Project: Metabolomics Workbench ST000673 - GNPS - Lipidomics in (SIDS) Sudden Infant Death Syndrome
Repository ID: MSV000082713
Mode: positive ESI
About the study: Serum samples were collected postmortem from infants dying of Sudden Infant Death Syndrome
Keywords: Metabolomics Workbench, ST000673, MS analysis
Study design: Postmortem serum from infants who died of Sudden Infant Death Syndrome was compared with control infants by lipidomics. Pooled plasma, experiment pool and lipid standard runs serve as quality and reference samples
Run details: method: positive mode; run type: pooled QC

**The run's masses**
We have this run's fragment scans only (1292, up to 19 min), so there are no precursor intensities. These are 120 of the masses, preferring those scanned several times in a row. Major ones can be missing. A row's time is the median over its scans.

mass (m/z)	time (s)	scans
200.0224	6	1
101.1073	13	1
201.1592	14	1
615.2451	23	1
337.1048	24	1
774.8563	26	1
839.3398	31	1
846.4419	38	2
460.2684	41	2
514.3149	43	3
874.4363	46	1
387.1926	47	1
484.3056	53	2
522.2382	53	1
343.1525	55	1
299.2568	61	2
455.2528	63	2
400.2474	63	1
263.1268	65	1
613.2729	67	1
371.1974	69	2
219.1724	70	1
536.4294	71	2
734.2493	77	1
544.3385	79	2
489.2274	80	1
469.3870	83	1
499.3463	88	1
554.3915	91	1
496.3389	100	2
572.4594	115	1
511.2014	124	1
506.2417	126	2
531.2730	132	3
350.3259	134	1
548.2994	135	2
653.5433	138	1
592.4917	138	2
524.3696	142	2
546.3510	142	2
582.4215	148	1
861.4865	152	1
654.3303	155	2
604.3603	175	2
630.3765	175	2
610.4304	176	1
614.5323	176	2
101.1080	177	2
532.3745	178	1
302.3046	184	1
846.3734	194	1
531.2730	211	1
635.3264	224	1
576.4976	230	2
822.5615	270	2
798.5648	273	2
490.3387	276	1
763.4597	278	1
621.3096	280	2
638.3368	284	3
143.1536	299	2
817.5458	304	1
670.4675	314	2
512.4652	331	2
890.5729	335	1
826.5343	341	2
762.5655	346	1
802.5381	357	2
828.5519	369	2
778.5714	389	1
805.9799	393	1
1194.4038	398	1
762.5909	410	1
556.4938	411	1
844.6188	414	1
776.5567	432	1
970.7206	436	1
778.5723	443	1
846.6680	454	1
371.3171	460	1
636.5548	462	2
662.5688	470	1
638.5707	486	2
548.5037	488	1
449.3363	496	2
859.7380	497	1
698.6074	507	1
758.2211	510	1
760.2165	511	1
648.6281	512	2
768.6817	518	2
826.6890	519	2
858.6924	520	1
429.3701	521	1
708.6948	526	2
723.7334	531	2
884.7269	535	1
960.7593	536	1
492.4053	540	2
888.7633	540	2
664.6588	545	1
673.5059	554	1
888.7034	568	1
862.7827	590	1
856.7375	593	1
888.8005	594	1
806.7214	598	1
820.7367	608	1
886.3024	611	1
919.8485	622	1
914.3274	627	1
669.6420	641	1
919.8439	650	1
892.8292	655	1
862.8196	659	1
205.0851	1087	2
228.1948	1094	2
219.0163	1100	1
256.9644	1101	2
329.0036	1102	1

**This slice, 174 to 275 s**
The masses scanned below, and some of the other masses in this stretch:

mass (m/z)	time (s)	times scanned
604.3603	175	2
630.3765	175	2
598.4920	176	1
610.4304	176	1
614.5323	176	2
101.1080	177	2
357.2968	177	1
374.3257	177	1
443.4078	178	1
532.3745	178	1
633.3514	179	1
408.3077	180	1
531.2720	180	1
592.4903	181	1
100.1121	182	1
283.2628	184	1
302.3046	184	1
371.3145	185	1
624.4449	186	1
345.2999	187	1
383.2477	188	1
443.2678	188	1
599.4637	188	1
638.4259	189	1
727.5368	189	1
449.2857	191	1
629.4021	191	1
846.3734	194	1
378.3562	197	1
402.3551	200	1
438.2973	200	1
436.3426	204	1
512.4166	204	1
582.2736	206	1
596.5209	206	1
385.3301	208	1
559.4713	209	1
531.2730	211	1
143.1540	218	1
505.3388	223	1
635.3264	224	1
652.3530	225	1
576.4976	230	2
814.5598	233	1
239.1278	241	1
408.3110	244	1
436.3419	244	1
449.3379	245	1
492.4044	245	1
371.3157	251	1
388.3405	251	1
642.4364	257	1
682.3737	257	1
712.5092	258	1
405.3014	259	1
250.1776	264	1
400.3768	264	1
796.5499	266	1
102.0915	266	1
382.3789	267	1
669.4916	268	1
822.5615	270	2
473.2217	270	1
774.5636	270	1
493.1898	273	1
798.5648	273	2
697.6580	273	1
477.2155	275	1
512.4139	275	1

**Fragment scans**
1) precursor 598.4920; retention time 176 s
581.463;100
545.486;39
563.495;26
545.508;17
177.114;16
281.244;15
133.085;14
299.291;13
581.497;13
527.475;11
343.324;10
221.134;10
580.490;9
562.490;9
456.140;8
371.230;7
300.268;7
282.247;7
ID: Tentatively CCCCCCCCCCCCCCCOCCOCCOCCOCCOCCOCCOCCOCCO or a related isomer (C31H64O9, [M+NH4]+).

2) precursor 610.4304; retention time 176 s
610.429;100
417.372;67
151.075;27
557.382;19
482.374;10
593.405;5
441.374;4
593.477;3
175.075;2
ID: Ion C34H60NO8+, likely [M+NH4]+ of C34H56O8; structure open. Estimated probability 1.00.
Peak formulas, by exact mass:
  151.075 C9H11O2+
  417.372 C28H49O2+
  441.374 C30H49O2+
  482.374 C32H50O3+•
  557.382 C34H53O6+
  593.405 C34H57O8+
  610.429 precursor
Chance of each structure for C34H56O8 [M+NH4]+:
  Cc1c(OC2OC(C(=O)O)C(O)C(O)C2O)cc2c(c1C)OC(C)(CCCC(C)CCCC(C)CCCC(C)C)CC2 (in silico) 19%
  other 81%

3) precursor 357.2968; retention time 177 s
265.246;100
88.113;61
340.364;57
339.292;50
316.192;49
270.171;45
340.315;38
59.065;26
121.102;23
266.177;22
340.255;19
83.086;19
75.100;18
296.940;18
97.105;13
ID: The ion is C21H41O4+. This scan alone may not settle the call.

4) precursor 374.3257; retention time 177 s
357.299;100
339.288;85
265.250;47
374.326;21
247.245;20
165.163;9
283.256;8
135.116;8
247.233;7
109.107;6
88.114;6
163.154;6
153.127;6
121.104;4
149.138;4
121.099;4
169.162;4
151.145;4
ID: Tentative composition C21H44NO4+. Another ion of the same compound would help confirm this. Estimated probability 0.90.
Peak formulas, by exact mass:
  135.116 C10H15+
  153.127 C10H17O+
  339.288 C21H39O3+
  357.299 C21H41O4+
  374.326 precursor

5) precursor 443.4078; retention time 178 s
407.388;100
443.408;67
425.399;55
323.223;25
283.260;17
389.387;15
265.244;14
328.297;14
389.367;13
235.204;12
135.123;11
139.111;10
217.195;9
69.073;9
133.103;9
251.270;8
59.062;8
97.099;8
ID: The ion is C27H55O4+. Estimated probability 0.93.
Peak formulas, by exact mass:
  139.111 C9H15O+
  217.195 C16H25+
  235.204 C16H27O+
  407.388 C27H51O2+
  425.399 C27H53O3+
  443.408 precursor

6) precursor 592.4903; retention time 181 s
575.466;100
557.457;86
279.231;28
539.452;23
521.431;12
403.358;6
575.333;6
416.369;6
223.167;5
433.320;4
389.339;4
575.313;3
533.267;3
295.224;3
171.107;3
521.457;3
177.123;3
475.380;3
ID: The ion is C36H66NO5+. Estimated probability 0.98.
Peak formulas, by exact mass:
  279.231 C18H31O2+
  403.358 C27H47O2+
  557.457 C36H61O4+
  575.466 C36H63O5+

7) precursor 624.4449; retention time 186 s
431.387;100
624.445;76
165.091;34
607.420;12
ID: Ion C35H62NO8+, likely [M+NH4]+ of C35H58O8; structure open. Estimated probability 1.00.
Peak formulas, by exact mass:
  165.091 C10H13O2+
  431.387 C29H51O2+
  607.420 C35H59O8+
  624.445 precursor
Chance of each structure for C35H58O8 [M+NH4]+:
  Cc1c(C)c2c(c(C)c1OC1OC(C(=O)O)C(O)C(O)C1O)CCC(C)(CCCC(C)CCCC(C)CCCC(C)C)O2 (in silico) 23%
  other 77%

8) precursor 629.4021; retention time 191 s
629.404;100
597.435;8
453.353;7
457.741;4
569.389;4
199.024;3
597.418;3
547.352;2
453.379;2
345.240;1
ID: Comes out with scan 7, and the two masses fit one molecule, C35H58O8, as [M+NH4]+ there and [M+Na]+ here. So this ion is probably C35H58NaO8+.

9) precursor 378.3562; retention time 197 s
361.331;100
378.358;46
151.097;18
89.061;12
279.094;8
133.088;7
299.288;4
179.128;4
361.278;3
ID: Ion C21H48NO4+, likely [M+NH4]+ of C21H44O4; structure open. Estimated probability 0.94.
Peak formulas, by exact mass:
  151.097 C6H15O4+
  179.128 C8H19O4+
  361.331 C21H45O4+
  378.358 precursor
Chance of each structure for C21H44O4 [M+NH4]+:
  2-[2-(2-pentadecoxyethoxy)ethoxy]ethanol, CCCCCCCCCCCCCCCOCCOCCOCCO 45%
  CCC(C)CCCCCCCCCCCOCCOCCOCCO (in silico) 3%
  other 52%

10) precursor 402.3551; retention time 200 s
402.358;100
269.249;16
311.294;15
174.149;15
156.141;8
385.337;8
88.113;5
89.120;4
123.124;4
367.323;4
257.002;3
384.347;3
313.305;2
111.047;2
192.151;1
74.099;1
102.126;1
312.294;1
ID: Mass differences fit C3H9NO2 to 311.294. Small ions: 174.149 C9H20NO2+.

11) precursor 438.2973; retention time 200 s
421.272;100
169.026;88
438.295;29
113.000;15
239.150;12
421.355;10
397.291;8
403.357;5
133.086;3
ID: Precursor ion composition C21H45NO6P+; no structure assigned.
Peak formulas, by exact mass:
  113.000 CH6O4P+
  169.026 C4H10O5P+
  421.272 C21H42O6P+
  438.295 precursor

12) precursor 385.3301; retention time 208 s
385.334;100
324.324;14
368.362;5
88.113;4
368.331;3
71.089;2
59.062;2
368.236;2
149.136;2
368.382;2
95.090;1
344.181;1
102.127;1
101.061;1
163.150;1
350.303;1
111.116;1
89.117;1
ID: Small ions: 111.116 C8H15+, 88.113 C5H14N+.

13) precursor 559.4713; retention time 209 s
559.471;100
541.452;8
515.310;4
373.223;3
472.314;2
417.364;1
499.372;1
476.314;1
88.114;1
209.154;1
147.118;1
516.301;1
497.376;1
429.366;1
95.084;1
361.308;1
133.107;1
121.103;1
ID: Tentative composition C36H63O4+. Another ion of the same compound would help confirm this.

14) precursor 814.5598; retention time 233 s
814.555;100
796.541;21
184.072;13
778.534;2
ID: Tentative composition C44H81NO10P+.

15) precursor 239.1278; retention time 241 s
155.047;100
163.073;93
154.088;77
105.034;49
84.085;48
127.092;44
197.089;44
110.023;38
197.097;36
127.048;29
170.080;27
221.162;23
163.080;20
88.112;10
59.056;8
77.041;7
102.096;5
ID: Small ions: 88.112 C5H14N+.

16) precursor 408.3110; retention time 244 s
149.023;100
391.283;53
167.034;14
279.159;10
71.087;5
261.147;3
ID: Ion C24H42NO4+, likely [M+NH4]+ of C24H38O4; structure open. Estimated probability 0.87.
Peak formulas, by exact mass:
  149.023 C8H5O3+
  167.034 C8H7O4+
  279.159 C16H23O4+
  391.283 C24H39O4+

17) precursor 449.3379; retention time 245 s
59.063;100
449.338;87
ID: Tentative composition C26H45N2O4+. Another ion of the same compound would help confirm this.

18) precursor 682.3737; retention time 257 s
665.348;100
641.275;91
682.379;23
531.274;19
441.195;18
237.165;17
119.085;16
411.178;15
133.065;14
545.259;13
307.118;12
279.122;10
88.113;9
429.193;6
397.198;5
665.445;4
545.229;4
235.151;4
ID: Mass differences fit NH3 to 665.348. Small ions: 119.085 C9H11+.

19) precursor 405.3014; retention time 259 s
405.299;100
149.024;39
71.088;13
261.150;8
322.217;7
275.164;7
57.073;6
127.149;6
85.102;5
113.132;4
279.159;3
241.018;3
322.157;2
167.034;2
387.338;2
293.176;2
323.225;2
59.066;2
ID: Small ions: 127.149 C9H19+, 113.132 C8H17+.

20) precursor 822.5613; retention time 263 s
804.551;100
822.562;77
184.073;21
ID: Ion C46H81NO9P+, likely [M+H]+ of C46H80NO9P; structure open. Estimated probability 0.95.
Peak formulas, by exact mass:
  184.073 C5H15NO4P+
  804.551 C46H79NO8P+
  822.562 precursor

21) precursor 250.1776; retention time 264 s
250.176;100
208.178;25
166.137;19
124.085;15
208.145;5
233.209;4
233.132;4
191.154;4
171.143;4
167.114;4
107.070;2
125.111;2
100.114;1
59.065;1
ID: Tentative composition C13H25NNaO2+. Another ion of the same compound would help confirm this.

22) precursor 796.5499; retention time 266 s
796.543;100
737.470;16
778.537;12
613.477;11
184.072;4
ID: Tentative composition C44H79NO9P+. Estimated probability 0.58.
Peak formulas, by exact mass:
  613.477 C32H70O8P+
  778.537 C44H77NO8P+
  796.543 precursor

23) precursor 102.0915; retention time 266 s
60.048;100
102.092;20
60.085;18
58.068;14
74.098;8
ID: Tentative composition C5H12NO+. Some main peaks are unassigned, so the spectrum may be mixed.

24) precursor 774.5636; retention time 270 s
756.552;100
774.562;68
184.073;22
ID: Likely the lipid PC 34:2;O (C42H80NO9P, [M+H]+). Estimated probability 0.75.
Peak formulas, by exact mass:
  184.073 C5H15NO4P+
  756.552 C42H79NO8P+
  774.562 precursor

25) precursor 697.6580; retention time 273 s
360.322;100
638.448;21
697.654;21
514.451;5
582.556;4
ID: Tentative composition C44H86N2NaO2+. Estimated probability 0.89.
Peak formulas, by exact mass:
  360.322 C22H43NNaO+
  582.556 C38H73NNaO+
  697.654 precursor

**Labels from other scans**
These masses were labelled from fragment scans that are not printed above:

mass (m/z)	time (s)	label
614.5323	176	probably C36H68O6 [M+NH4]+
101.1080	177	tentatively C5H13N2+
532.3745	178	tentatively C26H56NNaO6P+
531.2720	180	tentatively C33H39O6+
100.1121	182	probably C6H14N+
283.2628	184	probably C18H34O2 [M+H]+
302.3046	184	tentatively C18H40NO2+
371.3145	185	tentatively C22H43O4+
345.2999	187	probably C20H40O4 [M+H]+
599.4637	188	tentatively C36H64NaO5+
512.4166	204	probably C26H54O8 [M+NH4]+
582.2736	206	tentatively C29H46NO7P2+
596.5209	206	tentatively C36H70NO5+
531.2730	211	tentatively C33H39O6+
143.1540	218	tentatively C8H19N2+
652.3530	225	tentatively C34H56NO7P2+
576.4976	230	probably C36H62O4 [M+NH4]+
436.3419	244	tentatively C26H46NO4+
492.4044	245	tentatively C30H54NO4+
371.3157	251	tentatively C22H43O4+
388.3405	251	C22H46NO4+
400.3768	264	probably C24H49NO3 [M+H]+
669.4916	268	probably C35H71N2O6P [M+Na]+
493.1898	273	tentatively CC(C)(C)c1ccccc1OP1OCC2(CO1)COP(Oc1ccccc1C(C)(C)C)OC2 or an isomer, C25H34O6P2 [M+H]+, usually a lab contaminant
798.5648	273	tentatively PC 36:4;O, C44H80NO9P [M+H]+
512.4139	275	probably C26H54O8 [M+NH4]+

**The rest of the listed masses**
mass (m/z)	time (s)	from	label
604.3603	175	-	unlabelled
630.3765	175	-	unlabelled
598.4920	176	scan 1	tentatively CCCCCCCCCCCCCCCOCCOCCOCCOCCOCCOCCOCCOCCO or an isomer, C31H64O9 [M+NH4]+, usually a lab contaminant
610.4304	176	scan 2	probably C34H56O8 [M+NH4]+
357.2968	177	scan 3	probably C21H41O4+
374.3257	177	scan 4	tentatively C21H44NO4+
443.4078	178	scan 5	C27H55O4+
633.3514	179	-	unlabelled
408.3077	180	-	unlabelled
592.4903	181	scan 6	C36H66NO5+
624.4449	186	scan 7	probably C35H58O8 [M+NH4]+
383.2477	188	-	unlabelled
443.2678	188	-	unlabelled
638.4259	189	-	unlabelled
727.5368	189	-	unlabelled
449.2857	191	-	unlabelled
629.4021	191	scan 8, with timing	probably [M+Na]+ of the molecule that gives 624.4449 (C35H58O8)
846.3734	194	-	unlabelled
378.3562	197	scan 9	probably C21H44O4 [M+NH4]+
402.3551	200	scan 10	unlabelled
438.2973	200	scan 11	C21H45NO6P+
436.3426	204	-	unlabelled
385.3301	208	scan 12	unlabelled
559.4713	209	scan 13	tentatively C36H63O4+
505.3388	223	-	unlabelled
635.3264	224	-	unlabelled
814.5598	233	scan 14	tentatively C44H81NO10P+
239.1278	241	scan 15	unlabelled
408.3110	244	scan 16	probably C24H38O4 [M+NH4]+
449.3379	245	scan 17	tentatively C26H45N2O4+
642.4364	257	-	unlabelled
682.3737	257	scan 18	unlabelled
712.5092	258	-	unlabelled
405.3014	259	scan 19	unlabelled
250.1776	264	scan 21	tentatively C13H25NNaO2+
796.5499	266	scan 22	tentatively C44H79NO9P+
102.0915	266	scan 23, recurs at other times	tentatively C5H12NO+ (the spectrum may be mixed) (perhaps background, or a peak's tail)
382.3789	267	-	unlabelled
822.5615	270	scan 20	probably C46H80NO9P [M+H]+
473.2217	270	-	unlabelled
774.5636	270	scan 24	likely PC 34:2;O, C42H80NO9P [M+H]+
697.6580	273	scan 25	tentatively C44H86N2NaO2+
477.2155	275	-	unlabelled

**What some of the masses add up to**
- At 186 s, 2 masses probably come from one molecule, C35H58O8: 624.4449 [M+NH4]+ and 629.4021 [M+Na]+.